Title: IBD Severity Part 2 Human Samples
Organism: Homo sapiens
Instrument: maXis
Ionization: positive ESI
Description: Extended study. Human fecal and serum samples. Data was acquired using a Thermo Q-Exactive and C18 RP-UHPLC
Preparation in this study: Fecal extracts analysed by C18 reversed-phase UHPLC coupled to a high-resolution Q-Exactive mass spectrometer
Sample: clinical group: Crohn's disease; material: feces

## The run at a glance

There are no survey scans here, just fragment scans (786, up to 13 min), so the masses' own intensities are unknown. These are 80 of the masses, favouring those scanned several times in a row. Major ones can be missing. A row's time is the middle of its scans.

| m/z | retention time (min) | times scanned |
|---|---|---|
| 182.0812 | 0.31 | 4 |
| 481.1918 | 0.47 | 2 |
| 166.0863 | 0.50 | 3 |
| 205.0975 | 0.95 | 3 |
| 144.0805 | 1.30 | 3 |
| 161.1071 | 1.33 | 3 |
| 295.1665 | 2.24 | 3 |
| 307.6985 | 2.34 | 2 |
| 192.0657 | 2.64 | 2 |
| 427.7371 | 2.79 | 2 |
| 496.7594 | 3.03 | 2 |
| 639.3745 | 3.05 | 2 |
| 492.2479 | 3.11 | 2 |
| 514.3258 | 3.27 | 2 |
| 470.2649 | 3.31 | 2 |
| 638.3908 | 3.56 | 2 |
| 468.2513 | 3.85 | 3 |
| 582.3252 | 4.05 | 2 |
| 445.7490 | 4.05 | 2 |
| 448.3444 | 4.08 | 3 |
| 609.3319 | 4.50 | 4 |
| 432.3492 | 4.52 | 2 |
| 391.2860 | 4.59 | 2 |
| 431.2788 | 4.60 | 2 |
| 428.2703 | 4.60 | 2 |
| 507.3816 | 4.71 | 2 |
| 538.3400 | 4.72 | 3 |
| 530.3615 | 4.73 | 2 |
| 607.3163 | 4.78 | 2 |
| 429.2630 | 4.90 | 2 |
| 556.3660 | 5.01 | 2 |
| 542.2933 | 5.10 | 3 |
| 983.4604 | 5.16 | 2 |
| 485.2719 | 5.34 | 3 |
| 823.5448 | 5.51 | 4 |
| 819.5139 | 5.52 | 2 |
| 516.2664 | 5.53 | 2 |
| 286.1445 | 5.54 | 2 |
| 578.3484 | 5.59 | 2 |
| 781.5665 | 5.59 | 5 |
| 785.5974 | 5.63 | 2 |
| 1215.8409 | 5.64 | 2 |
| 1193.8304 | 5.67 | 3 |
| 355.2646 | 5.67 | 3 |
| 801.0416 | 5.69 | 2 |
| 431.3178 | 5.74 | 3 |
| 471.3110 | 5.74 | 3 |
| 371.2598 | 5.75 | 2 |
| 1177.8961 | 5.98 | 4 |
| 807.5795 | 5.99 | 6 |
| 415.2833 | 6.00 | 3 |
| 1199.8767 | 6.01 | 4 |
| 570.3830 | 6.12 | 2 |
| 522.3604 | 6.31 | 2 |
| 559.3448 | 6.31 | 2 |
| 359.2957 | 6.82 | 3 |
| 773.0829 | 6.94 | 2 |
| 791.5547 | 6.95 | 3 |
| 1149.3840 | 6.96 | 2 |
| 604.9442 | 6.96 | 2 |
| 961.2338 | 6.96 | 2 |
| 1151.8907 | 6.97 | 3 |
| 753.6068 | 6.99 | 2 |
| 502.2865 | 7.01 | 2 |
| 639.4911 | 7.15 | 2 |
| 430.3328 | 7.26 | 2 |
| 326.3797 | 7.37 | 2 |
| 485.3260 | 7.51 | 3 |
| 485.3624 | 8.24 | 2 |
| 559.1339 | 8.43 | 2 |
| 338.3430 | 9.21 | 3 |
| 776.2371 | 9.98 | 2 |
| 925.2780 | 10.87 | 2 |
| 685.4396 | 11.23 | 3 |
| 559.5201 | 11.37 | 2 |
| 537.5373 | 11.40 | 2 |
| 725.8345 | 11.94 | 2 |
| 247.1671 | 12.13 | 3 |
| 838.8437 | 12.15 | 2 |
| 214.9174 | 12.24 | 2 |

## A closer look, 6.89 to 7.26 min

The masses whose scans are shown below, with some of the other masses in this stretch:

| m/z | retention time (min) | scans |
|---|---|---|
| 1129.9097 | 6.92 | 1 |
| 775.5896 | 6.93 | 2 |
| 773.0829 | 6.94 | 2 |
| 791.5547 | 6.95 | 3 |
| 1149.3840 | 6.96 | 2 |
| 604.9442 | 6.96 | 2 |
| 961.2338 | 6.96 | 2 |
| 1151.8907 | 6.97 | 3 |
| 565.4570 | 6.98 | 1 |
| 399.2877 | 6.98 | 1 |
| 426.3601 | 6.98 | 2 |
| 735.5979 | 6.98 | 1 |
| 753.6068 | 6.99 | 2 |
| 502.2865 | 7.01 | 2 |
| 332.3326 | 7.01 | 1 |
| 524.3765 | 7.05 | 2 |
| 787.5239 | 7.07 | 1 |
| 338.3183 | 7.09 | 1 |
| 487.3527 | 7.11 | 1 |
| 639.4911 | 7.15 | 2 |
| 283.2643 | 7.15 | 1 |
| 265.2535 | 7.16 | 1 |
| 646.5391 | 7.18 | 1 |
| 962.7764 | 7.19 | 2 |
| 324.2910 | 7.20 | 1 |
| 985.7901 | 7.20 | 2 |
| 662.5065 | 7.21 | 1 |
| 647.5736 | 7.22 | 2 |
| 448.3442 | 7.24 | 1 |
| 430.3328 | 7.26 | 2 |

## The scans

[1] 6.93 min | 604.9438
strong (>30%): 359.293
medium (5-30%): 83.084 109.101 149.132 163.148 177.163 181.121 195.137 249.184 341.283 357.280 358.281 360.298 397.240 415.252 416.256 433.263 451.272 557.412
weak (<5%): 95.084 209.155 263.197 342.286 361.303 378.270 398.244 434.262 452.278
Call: Low-mass fragments fit 163.148 C12H19+, 149.132 C11H17+, 109.101 C8H13+, 83.084 C6H11+. No formula scored well. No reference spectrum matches.

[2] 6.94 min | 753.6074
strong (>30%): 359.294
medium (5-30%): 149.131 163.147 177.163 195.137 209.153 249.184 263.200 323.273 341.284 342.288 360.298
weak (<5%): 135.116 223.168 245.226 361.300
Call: Ion formula C48H81O6+; adduct and structure open.

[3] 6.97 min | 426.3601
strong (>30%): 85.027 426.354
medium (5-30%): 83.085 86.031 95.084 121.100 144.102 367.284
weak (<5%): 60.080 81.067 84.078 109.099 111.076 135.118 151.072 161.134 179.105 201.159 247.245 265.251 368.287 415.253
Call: Level 3: CAR 18:1 | C25H47NO4 | [M+H]+.
Assigned peaks: 83.085 = C6H11+; 85.027 = C4H5O2+; 95.084 = C7H11+; 109.099 = C8H13+; 121.100 = C9H13+; 265.251 = C18H33O+; 426.354 = C25H48NO4+ (precursor)

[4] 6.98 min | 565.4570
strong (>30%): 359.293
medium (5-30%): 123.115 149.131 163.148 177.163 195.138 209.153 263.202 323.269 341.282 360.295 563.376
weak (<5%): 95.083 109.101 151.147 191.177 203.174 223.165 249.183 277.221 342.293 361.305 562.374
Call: Low-mass fragments fit 163.148 C12H19+, 149.131 C11H17+, 123.115 C9H15+. No formula scored well. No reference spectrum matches.

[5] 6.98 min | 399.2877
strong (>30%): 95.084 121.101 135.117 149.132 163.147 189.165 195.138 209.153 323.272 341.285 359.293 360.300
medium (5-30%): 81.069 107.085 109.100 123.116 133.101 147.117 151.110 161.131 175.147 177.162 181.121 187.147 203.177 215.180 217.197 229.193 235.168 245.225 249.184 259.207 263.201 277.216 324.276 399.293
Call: [M+Na]+ of Lithocholic acid (C24H40O3); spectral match. CC(CCC(=O)O)C1CCC2C3CCC4CC(O)CCC4(C)C3CCC12C.
Assigned peaks: 95.084 = C7H11+; 107.085 = C8H11+; 109.100 = C8H13+; 121.101 = C9H13+; 123.116 = C9H15+; 133.101 = C10H13+; 149.132 = C11H17+; 151.110 = C10H15O+; 161.131 = C12H17+; 163.147 = C12H19+; 175.147 = C13H19+; 177.162 = C13H21+; 181.121 = C11H17O2+; 187.147 = C14H19+; 195.138 = C12H19O2+; 203.177 = C15H23+; 209.153 = C13H21O2+; 229.193 = C17H25+; 235.168 = C15H23O2+; 245.225 = C18H29+; 249.184 = C16H25O2+; 323.272 = C24H35+; 359.293 = C24H39O2+ loss of HNaO

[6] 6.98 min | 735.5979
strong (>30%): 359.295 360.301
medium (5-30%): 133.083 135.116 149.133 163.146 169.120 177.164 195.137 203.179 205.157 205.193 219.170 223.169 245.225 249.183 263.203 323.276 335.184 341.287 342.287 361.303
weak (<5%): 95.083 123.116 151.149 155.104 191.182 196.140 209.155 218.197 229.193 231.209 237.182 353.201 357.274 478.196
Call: Best ion formula, uncertain: C48H79O5+. This scan alone may not settle the call.

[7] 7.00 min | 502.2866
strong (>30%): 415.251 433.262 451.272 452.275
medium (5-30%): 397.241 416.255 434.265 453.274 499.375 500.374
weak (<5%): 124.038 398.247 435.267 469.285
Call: Formula candidates: C25H44NO7S+, score 0.21. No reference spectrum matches.

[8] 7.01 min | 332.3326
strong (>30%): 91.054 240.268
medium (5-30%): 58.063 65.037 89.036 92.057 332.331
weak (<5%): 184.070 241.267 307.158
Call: [M]+ of C23H42N: Benzyl-dimethyl-tetradecylammonium, CCCCCCCCCCCCCC[N+](C)(C)Cc1ccccc1, or an isomer much like it. Confidence 0.96. Likely class: Benzene and substituted derivatives.
Assigned peaks: 65.037 = C5H5+; 91.054 = C7H7+; 240.268 = C16H34N+ loss of C7H8; 332.331 = C23H42N+ (precursor)

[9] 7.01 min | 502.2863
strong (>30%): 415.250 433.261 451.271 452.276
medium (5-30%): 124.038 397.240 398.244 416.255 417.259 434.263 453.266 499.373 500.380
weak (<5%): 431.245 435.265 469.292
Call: Formula candidates: C25H44NO7S+, score 0.12. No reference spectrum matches.

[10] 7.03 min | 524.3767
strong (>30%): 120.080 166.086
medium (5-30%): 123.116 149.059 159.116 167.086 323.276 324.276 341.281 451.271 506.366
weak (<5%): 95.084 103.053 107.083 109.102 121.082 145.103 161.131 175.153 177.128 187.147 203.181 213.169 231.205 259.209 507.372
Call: Level 3: C33H49NO4 | [M+H]+ | CC(CCC(=O)NC(Cc1ccccc1)C(=O)O)C1CCC2C3CCC4CC(O)CCC4(C)C3CCC12C or isomer.
Assigned peaks: 95.084 = C7H11+; 103.053 = C8H7+; 107.083 = C8H11+; 120.080 = C8H10N+; 123.116 = C9H15+; 149.059 = C9H9O2+; 159.116 = C12H15+; 161.131 = C12H17+; 166.086 = C9H12NO2+; 187.147 = C14H19+; 341.281 = C24H37O+

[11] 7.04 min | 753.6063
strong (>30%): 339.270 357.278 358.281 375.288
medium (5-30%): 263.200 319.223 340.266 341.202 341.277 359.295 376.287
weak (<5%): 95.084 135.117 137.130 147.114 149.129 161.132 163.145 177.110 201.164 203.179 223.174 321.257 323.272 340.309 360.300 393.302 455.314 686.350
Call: Appears at about the same time as scan 5, and together they fit one molecule, C24H40O3, as [M+Na]+ there and [2M+H]+ here. So this ion is probably C48H81O6+.
Assigned peaks: 161.132 = C12H17+; 319.223 = C20H31O3+; 321.257 = C24H33+; 357.278 = C24H37O2+; 375.288 = C24H39O3+; 455.314 = C29H43O4+

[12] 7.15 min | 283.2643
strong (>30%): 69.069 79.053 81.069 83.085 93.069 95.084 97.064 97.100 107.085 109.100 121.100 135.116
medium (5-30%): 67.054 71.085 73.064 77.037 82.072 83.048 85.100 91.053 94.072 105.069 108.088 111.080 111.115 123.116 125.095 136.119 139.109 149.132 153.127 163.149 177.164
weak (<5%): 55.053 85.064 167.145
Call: Ion formula C18H35O2+; adduct and structure open. Confidence 1.00.
Assigned peaks: 55.053 = C4H7+; 67.054 = C5H7+; 69.069 = C5H9+; 71.085 = C5H11+; 73.064 = C4H9O+; 77.037 = C6H5+; 79.053 = C6H7+; 81.069 = C6H9+; 83.048 = C5H7O+; 83.085 = C6H11+; 85.064 = C5H9O+; 85.100 = C6H13+; 91.053 = C7H7+; 93.069 = C7H9+; 95.084 = C7H11+; 97.064 = C6H9O+; 97.100 = C7H13+; 105.069 = C8H9+; 107.085 = C8H11+; 109.100 = C8H13+; 111.080 = C7H11O+; 111.115 = C8H15+; 121.100 = C9H13+; 123.116 = C9H15+; 125.095 = C8H13O+; 135.116 = C10H15+; 149.132 = C11H17+

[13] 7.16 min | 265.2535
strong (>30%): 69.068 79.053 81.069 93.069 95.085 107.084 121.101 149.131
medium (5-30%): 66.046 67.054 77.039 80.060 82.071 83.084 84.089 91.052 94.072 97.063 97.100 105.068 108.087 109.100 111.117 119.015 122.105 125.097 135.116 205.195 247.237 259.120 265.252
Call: Ion formula C18H33O+; adduct and structure open. Confidence 1.00. Likely class: Fatty Acyls.
Assigned peaks: 67.054 = C5H7+; 69.068 = C5H9+; 77.039 = C6H5+; 79.053 = C6H7+; 81.069 = C6H9+; 83.084 = C6H11+; 93.069 = C7H9+; 95.085 = C7H11+; 97.063 = C6H9O+; 97.100 = C7H13+; 105.068 = C8H9+; 107.084 = C8H11+; 109.100 = C8H13+; 111.117 = C8H15+; 135.116 = C10H15+; 149.131 = C11H17+; 205.195 = C15H25+ loss of C3H8O; 265.252 = C18H33O+ (precursor)

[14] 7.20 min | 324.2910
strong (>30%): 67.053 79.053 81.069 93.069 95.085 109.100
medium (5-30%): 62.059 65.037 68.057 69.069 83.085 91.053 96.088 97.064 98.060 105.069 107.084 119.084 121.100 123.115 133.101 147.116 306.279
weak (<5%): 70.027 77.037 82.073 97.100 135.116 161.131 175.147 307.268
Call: Ion formula C20H38NO2+; adduct and structure open. Confidence 1.00.
Assigned peaks: 62.059 = C2H8NO+; 65.037 = C5H5+; 67.053 = C5H7+; 69.069 = C5H9+; 79.053 = C6H7+; 81.069 = C6H9+; 83.085 = C6H11+; 91.053 = C7H7+; 93.069 = C7H9+; 95.085 = C7H11+; 97.064 = C6H9O+; 98.060 = C5H8NO+; 105.069 = C8H9+; 107.084 = C8H11+; 109.100 = C8H13+; 119.084 = C9H11+; 121.100 = C9H13+; 123.115 = C9H15+; 133.101 = C10H13+; 135.116 = C10H15+; 147.116 = C11H15+; 161.131 = C12H17+; 306.279 = C20H36NO+ loss of H2O

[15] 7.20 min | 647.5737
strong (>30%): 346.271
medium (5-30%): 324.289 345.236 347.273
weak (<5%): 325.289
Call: Best ion formula, uncertain: C40H75N2O4+. Confidence 0.74.
Assigned peaks: 324.289 = C20H38NO2+; 346.271 = C22H36NO2+

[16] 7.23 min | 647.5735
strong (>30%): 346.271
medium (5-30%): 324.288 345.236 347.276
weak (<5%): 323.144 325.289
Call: Best ion formula, uncertain: C40H75N2O4+. Confidence 0.74.
Assigned peaks: 324.288 = C20H38NO2+; 346.271 = C22H36NO2+

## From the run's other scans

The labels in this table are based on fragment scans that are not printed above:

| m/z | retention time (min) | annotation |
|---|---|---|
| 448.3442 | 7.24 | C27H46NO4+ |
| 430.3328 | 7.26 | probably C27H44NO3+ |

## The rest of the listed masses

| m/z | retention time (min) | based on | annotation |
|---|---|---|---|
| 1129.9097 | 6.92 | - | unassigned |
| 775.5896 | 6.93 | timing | probably [2M+Na]+ of the molecule that gives 399.2877 (putatively Lithocholic acid) |
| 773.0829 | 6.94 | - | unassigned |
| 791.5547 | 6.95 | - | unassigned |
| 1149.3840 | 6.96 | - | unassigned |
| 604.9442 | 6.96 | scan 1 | unassigned |
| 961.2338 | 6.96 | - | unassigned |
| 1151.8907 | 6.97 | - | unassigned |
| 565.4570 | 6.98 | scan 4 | unassigned |
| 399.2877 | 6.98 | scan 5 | putatively Lithocholic acid, C24H40O3 [M+Na]+ |
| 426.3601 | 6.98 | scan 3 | CAR 18:1, C25H47NO4 [M+H]+ |
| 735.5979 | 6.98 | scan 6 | tentatively C48H79O5+ |
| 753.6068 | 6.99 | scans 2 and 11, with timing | probably [2M+H]+ of the molecule that gives 399.2877 (putatively Lithocholic acid) |
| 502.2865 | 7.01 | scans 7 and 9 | unassigned |
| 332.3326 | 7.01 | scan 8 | Benzyl-dimethyl-tetradecylammonium or an isomer, C23H42N [M]+, usually a lab contaminant |
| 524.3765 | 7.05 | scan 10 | tentatively CC(CCC(=O)NC(Cc1ccccc1)C(=O)O)C1CCC2C3CCC4CC(O)CCC4(C)C3CCC12C or an isomer, C33H49NO4 [M+H]+ |
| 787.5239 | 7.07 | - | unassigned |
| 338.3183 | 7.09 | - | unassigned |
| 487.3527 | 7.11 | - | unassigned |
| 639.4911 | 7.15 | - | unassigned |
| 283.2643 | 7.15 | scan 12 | C18H35O2+ |
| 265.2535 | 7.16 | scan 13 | C18H33O+ |
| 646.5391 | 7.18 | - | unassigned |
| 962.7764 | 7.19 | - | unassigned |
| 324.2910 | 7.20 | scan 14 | C20H38NO2+ |
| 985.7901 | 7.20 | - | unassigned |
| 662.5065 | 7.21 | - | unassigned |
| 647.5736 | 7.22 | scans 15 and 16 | tentatively C40H75N2O4+ |

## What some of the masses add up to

- At 6.98 min, 3 masses probably come from one molecule, putatively Lithocholic acid (C24H40O3): 399.2877 [M+Na]+, 753.6068 [2M+H]+ and 775.5896 [2M+Na]+.